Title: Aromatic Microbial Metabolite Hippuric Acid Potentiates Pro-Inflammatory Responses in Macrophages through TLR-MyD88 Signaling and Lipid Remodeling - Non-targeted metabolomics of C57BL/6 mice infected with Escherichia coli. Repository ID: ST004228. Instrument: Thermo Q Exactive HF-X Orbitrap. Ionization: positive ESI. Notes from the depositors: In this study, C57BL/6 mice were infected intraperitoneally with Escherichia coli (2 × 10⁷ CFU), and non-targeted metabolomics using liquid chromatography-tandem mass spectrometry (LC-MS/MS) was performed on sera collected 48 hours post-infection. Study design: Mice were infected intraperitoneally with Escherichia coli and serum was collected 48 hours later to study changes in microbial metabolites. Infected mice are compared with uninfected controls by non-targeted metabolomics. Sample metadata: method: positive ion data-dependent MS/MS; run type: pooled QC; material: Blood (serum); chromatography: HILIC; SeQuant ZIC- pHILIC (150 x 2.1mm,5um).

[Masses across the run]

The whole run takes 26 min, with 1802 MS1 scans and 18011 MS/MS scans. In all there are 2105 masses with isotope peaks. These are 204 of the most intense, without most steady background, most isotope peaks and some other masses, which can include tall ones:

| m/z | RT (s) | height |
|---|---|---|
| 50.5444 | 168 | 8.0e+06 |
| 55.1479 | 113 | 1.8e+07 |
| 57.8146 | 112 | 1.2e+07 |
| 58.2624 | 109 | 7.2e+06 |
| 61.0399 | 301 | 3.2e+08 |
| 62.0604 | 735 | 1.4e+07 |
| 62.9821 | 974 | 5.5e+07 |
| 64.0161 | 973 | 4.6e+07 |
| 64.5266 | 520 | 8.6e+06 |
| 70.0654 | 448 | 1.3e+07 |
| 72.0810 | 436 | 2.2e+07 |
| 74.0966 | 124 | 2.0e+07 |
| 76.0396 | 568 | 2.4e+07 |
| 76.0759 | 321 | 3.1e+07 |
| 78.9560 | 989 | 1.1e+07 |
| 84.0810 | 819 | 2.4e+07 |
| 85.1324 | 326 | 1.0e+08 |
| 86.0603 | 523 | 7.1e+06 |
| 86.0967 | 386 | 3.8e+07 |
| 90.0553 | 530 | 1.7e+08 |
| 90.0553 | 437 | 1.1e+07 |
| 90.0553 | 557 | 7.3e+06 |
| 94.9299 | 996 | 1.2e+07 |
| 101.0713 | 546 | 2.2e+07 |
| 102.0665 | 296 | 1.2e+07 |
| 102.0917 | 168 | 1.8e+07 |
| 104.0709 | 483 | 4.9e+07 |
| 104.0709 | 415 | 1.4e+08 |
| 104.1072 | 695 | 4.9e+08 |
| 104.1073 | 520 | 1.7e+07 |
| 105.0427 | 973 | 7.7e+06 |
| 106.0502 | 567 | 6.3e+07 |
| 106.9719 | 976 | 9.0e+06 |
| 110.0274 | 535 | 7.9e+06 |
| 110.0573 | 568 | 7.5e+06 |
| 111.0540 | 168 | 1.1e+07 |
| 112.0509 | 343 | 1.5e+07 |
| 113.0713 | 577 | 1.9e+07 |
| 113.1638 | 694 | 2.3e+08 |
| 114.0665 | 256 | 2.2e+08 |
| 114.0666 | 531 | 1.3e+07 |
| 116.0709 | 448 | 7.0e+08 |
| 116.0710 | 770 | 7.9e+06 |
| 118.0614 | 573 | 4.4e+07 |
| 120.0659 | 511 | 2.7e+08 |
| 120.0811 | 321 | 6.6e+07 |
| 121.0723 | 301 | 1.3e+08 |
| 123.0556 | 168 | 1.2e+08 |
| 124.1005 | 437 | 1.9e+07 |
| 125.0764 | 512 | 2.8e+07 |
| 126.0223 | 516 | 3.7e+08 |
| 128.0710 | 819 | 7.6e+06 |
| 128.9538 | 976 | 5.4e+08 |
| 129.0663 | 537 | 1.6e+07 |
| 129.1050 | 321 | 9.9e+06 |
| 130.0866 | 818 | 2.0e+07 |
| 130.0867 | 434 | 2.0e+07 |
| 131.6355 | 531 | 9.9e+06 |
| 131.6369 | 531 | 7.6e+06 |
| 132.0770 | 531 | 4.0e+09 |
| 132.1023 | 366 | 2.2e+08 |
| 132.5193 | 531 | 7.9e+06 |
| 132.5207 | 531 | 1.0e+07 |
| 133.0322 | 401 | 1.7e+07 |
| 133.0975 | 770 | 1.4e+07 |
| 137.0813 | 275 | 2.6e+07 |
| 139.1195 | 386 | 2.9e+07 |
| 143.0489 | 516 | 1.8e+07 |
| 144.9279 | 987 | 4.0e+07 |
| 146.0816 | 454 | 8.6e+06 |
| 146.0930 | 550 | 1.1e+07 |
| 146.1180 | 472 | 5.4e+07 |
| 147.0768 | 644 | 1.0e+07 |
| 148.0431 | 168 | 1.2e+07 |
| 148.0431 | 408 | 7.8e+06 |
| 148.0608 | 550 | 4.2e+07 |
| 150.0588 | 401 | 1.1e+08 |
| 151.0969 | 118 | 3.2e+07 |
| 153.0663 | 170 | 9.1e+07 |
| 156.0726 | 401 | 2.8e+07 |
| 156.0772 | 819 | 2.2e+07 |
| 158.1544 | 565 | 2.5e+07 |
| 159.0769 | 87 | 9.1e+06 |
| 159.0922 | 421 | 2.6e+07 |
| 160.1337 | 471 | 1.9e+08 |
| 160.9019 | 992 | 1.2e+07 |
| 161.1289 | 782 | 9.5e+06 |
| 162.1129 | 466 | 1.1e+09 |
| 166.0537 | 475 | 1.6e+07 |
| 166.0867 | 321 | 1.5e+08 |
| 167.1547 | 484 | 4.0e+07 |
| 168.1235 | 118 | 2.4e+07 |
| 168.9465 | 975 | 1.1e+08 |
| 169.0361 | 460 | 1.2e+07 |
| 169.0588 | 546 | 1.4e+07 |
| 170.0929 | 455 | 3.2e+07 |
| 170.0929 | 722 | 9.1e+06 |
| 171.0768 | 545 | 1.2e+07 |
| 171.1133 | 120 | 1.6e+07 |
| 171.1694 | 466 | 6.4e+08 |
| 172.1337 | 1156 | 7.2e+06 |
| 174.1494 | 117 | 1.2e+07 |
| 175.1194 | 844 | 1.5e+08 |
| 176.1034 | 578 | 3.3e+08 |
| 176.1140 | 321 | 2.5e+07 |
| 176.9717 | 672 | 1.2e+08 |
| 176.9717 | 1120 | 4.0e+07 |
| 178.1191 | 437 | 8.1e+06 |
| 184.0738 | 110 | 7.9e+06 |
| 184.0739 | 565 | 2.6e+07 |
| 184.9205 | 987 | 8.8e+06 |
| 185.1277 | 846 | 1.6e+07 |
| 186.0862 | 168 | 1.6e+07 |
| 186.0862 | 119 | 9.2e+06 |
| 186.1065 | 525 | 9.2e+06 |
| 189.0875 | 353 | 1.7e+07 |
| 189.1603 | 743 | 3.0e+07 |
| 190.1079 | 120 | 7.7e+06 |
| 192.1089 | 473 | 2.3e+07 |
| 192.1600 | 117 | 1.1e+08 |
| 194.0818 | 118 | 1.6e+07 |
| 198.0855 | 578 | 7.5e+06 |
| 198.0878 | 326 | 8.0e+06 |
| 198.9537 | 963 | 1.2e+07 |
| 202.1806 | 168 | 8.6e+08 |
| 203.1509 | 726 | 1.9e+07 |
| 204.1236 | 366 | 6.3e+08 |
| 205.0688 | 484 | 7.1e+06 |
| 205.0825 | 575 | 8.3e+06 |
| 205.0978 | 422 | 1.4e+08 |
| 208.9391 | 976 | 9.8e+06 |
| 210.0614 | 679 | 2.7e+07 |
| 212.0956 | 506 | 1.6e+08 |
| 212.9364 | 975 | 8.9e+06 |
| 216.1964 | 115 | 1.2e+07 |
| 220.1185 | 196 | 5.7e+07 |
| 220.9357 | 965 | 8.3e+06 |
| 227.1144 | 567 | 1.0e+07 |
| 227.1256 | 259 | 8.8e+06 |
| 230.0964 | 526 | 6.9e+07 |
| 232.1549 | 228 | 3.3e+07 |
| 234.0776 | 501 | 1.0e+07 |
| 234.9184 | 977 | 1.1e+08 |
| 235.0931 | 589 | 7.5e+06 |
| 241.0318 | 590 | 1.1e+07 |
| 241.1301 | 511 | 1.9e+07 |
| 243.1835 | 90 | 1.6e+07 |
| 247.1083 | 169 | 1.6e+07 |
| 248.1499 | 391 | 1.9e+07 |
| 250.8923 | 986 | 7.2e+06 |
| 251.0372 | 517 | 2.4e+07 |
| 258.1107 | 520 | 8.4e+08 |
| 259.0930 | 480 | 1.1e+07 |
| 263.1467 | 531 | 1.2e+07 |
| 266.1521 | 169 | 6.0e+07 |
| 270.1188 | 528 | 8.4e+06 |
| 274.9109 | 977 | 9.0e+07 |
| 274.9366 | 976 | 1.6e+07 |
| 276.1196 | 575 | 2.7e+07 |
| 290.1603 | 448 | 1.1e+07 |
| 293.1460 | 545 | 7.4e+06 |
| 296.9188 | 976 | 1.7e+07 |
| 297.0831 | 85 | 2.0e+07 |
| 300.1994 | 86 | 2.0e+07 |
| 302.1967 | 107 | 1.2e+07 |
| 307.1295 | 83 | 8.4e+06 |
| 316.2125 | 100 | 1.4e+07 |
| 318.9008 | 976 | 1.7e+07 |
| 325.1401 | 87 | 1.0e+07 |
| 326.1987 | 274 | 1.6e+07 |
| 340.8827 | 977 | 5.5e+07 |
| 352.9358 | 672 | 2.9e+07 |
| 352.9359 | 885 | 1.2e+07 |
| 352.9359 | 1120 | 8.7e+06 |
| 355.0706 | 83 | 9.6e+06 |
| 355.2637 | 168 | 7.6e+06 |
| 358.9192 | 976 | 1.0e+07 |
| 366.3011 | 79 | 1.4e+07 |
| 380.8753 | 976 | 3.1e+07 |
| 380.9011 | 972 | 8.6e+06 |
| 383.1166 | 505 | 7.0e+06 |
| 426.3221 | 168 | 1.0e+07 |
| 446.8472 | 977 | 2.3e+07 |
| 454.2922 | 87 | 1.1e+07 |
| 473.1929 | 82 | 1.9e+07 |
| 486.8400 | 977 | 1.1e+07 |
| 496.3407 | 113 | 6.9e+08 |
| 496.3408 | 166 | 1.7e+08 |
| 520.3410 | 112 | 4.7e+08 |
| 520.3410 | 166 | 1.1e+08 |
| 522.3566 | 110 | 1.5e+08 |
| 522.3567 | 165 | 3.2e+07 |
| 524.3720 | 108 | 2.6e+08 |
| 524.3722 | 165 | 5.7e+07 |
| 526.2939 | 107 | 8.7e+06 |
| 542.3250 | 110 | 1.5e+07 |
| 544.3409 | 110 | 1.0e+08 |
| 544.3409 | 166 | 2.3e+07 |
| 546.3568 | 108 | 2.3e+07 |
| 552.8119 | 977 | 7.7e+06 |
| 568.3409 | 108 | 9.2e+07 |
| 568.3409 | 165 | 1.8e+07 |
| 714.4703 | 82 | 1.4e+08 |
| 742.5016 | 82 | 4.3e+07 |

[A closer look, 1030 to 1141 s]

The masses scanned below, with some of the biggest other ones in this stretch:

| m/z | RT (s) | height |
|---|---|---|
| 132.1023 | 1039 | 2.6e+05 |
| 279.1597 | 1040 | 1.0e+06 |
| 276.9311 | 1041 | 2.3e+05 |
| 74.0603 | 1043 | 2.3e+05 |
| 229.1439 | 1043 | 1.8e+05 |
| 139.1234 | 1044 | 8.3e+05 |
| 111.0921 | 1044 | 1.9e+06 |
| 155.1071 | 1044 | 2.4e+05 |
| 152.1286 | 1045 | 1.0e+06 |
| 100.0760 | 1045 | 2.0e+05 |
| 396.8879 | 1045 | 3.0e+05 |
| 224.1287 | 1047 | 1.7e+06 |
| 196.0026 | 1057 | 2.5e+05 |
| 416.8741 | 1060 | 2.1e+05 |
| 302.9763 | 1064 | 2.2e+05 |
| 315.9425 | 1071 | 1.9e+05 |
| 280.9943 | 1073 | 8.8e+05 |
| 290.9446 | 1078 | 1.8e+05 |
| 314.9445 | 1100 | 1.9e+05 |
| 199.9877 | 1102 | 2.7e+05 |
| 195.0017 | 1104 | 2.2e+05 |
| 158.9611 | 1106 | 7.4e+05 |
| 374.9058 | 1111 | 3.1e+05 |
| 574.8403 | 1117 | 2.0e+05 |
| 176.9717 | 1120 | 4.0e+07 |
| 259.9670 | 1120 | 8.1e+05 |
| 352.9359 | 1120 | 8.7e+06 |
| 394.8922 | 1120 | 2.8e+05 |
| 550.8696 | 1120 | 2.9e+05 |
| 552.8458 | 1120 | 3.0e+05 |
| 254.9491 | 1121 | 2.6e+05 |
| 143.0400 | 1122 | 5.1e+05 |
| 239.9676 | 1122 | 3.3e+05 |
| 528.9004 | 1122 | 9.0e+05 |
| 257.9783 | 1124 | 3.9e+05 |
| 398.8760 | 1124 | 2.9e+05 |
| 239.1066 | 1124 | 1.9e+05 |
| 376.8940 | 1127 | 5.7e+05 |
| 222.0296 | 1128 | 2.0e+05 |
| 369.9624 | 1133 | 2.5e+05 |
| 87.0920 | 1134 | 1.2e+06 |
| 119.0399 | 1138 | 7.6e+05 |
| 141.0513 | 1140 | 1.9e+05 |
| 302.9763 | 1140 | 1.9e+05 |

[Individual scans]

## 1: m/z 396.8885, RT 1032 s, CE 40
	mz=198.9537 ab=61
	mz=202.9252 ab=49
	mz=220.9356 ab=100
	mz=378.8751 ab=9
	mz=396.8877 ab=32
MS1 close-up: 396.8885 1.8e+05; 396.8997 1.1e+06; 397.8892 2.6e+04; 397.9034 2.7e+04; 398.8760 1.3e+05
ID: Likely inorganic or metal-containing ion. The spectrum may be mixed.

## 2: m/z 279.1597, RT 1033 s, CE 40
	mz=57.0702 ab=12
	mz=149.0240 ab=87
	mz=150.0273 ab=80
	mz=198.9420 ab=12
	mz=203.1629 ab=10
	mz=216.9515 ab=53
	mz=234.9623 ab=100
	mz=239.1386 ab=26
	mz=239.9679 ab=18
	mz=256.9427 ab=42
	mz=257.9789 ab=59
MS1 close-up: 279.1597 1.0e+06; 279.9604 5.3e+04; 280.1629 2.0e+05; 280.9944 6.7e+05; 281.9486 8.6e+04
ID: Composition C16H23O4+; not identified further. Much of the strong signal is not assigned to this ion.

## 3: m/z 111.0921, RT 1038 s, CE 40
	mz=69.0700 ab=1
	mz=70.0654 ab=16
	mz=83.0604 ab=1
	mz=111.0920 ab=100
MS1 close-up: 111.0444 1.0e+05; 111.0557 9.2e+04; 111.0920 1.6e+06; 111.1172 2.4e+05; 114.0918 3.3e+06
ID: Composition C6H11N2+; not identified further.
Fragment ions: 111.0920 = C6H11N2+ precursor | 83.0604 = C4H7N2+ | 70.0654 = C4H8N+ | 69.0700 = C5H9+

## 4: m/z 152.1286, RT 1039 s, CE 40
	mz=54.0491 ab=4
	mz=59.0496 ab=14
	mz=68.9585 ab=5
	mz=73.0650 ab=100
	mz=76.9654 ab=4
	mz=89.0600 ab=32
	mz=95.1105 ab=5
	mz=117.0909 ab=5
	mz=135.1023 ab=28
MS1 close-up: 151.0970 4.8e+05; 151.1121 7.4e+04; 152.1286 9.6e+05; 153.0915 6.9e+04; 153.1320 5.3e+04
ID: Ion C6H18NO3+, likely [M+NH4]+ of C6H14O3; structure open.
Fragment ions: 135.1023 = C6H15O3+ | 117.0909 = C6H13O2+ | 89.0600 = C4H9O2+ | 73.0650 = C4H9O+ | 59.0496 = C3H7O+
Chance of each structure for C6H14O3 [M+NH4]+: 2-(2-Ethoxyethoxy)ethanol, CCOCCOCCO, p=60% | not listed, p=40%

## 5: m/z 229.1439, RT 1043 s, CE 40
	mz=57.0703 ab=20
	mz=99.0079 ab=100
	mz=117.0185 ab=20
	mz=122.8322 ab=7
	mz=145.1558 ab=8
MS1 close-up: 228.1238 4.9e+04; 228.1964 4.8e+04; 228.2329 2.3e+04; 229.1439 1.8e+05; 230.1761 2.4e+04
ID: Ion C12H21O4+, likely [M+H]+ of C12H20O4; structure open.
Fragment ions: 117.0185 = C4H5O4+ | 99.0079 = C4H3O3+ | 57.0703 = C4H9+

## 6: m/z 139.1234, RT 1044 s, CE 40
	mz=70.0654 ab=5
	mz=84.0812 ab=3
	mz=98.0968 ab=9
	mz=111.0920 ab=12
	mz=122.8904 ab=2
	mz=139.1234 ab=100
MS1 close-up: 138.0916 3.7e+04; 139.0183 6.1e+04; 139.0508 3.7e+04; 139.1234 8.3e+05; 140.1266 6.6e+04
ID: Composition C8H15N2+; not identified further.
Fragment ions: 139.1234 = C8H15N2+ precursor | 111.0920 = C6H11N2+ | 98.0968 = C6H12N+ | 84.0812 = C5H10N+ | 70.0654 = C4H8N+

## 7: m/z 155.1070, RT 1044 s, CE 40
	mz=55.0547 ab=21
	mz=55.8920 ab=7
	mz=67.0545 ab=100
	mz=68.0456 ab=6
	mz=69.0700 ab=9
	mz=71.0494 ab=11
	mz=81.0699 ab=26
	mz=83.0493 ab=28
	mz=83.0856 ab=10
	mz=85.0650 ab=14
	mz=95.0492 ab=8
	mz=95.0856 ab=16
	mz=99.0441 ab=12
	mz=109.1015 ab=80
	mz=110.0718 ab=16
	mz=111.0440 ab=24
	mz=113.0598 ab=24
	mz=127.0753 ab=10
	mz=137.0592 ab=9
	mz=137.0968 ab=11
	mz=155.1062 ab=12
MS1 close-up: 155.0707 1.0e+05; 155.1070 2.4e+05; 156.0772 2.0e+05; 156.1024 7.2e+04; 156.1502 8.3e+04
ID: Composition C9H15O2+; not identified further.
Fragment ions: 155.1062 = C9H15O2+ precursor | 137.0968 = C9H13O+ | 127.0753 = C7H11O2+ | 113.0598 = C6H9O2+ | 111.0440 = C6H7O2+ | 109.1015 = C8H13+ | 99.0441 = C5H7O2+ | 95.0856 = C7H11+ | 95.0492 = C6H7O+ | 85.0650 = C5H9O+ | 83.0856 = C6H11+ | 83.0493 = C5H7O+ | 81.0699 = C6H9+ | 71.0494 = C4H7O+ | 69.0700 = C5H9+ | 67.0545 = C5H7+ | 55.0547 = C4H7+

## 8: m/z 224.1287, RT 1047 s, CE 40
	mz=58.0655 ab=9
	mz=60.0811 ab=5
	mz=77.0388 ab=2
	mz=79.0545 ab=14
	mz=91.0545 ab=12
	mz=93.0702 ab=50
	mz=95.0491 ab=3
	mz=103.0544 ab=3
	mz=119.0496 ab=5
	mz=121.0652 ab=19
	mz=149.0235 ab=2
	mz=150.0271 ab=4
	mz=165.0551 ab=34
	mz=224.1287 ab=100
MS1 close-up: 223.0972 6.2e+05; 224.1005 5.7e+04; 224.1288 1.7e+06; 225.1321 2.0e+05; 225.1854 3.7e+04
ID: Composition C12H18NO3+; not identified further.
Fragment ions: 224.1287 = C12H18NO3+ precursor | 165.0551 = C9H9O3+ | 121.0652 = C8H9O+ | 119.0496 = C8H7O+ | 103.0544 = C8H7+ | 95.0491 = C6H7O+ | 93.0702 = C7H9+ | 91.0545 = C7H7+ | 79.0545 = C6H7+ | 77.0388 = C6H5+ | 60.0811 = C3H10N+ | 58.0655 = C3H8N+
Chance of each structure for C12H18NO3 [M]+: tyrosine betaine, C[N+](C)(C)C(Cc1ccc(O)cc1)C(=O)O, p=10% | C[N+](C)(C)CC(OC(=O)O)c1ccccc1 (in silico), p=5% | not listed, p=85%

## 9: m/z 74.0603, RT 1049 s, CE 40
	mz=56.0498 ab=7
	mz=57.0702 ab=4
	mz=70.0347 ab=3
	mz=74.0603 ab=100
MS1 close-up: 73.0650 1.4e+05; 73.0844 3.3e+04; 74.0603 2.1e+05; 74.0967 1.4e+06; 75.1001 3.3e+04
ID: Ion C3H8NO+, likely [M+H]+ of C3H7NO; structure open. The spectrum may be mixed.

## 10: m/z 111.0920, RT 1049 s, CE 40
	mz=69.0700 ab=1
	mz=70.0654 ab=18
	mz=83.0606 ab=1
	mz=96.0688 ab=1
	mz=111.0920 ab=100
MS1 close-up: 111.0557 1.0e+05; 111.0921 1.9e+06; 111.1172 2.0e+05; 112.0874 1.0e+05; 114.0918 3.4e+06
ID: Composition C6H11N2+; not identified further.
Fragment ions: 111.0920 = C6H11N2+ precursor | 83.0606 = C4H7N2+ | 70.0654 = C4H8N+ | 69.0700 = C5H9+

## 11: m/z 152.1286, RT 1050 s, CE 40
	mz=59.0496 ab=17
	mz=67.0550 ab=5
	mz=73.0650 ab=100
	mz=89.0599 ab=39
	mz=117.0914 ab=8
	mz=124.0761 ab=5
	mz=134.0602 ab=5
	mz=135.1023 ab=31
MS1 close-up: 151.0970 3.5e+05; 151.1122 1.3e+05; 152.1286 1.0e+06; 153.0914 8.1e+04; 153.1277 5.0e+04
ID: Ion C6H18NO3+, likely [M+NH4]+ of C6H14O3; structure open.
Fragment ions: 135.1023 = C6H15O3+ | 117.0914 = C6H13O2+ | 89.0599 = C4H9O2+ | 73.0650 = C4H9O+ | 67.0550 = C5H7+ | 59.0496 = C3H7O+
Chance of each structure for C6H14O3 [M+NH4]+: 2-(2-Ethoxyethoxy)ethanol, CCOCCOCCO, p=60% | not listed, p=40%

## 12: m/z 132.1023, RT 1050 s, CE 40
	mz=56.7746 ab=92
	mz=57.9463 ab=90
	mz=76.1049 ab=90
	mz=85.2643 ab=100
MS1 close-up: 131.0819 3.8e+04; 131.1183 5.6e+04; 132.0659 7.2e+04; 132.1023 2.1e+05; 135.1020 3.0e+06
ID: Composition C6H14NO2+; not identified further. This ion alone may not settle the call. Much of the strong signal is not assigned to this ion.

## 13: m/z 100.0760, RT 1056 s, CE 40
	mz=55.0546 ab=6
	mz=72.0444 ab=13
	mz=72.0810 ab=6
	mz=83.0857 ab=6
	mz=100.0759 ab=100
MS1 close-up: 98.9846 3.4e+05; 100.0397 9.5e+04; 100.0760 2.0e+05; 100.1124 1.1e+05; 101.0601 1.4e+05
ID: Composition C5H10NO+; not identified further.
Fragment ions: 100.0759 = C5H10NO+ precursor | 72.0810 = C4H10N+ | 72.0444 = C3H6NO+ | 55.0546 = C4H7+
Chance of each structure for C5H9NO [M+H]+: N-but-1-en-2-ylformamide, C=C(CC)NC=O, p=14% | 3-oxa-1-azabicyclo[2.2.1]heptane, C1CN2COC1C2, p=5% | 1-Formylpyrrolidine, O=CN1CCCC1, p=5% | not listed, p=76%

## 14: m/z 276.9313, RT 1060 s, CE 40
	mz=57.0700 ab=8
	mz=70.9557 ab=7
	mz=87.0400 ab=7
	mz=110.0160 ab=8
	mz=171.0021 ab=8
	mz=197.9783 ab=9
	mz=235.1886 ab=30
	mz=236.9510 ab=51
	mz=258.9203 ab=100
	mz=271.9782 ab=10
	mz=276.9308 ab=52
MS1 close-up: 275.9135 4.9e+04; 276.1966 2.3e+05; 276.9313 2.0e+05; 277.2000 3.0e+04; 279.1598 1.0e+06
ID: Likely inorganic or metal-containing ion.

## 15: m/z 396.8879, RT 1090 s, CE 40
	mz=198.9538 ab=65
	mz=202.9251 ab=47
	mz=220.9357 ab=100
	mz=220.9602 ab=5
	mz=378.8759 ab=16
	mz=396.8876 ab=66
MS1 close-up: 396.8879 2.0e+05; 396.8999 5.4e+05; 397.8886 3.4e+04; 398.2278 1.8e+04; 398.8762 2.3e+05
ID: Likely inorganic or metal-containing ion. The spectrum may be mixed.

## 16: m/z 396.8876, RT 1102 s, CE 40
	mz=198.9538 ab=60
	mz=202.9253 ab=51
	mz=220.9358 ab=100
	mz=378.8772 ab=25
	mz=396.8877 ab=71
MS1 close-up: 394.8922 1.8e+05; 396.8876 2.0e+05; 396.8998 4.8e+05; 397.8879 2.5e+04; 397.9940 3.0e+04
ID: Likely inorganic or metal-containing ion. The spectrum may be mixed.

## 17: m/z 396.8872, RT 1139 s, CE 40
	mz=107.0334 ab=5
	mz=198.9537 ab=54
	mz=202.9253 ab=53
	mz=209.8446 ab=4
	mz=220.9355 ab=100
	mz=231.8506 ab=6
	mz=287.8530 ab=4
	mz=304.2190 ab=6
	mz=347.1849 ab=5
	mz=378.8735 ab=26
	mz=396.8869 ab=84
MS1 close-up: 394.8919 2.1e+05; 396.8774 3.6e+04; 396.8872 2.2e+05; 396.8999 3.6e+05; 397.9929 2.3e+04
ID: Likely inorganic or metal-containing ion. The spectrum may be mixed.

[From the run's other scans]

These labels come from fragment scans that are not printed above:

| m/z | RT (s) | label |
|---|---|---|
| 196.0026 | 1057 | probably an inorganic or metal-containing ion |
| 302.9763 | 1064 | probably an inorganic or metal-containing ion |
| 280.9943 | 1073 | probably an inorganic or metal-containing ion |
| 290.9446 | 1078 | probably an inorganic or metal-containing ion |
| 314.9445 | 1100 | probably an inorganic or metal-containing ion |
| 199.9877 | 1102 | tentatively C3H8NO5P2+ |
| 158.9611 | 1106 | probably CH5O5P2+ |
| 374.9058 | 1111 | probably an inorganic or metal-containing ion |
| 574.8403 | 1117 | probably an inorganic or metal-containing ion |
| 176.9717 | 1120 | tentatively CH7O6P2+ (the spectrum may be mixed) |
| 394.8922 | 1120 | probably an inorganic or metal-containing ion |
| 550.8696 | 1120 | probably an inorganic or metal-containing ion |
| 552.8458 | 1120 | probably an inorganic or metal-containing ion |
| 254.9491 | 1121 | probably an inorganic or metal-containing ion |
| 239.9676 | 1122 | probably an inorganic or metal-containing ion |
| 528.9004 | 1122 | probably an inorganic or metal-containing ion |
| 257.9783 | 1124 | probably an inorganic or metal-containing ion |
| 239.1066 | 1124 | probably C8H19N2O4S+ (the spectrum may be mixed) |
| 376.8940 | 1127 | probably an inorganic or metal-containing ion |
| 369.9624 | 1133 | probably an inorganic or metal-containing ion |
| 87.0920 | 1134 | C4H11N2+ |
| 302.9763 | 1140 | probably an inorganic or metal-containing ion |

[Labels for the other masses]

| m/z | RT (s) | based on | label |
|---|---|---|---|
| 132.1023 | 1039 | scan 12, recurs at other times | probably C6H14NO2+ (the spectrum may be mixed) (perhaps background, or a peak's tail) |
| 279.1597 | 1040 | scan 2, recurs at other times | probably C16H23O4+ (the spectrum may be mixed) (perhaps background, or a peak's tail) |
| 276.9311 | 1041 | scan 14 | probably an inorganic or metal-containing ion |
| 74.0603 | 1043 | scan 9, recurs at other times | probably C3H7NO [M+H]+ (the spectrum may be mixed) (perhaps background, or a peak's tail) |
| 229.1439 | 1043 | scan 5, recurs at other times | probably C12H20O4 [M+H]+ (perhaps background, or a peak's tail) |
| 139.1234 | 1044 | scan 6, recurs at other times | C8H15N2+ (perhaps background, or a peak's tail) |
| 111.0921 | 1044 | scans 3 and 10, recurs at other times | C6H11N2+ (perhaps background, or a peak's tail) |
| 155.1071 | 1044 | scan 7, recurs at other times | C9H15O2+ (perhaps background, or a peak's tail) |
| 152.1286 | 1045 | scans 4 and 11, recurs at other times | probably C6H14O3 [M+NH4]+ (perhaps background, or a peak's tail) |
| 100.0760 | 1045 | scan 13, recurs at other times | C5H10NO+ (perhaps background, or a peak's tail) |
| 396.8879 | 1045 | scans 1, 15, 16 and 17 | probably an inorganic or metal-containing ion |
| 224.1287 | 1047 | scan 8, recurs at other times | C12H18NO3+ (perhaps background, or a peak's tail) |
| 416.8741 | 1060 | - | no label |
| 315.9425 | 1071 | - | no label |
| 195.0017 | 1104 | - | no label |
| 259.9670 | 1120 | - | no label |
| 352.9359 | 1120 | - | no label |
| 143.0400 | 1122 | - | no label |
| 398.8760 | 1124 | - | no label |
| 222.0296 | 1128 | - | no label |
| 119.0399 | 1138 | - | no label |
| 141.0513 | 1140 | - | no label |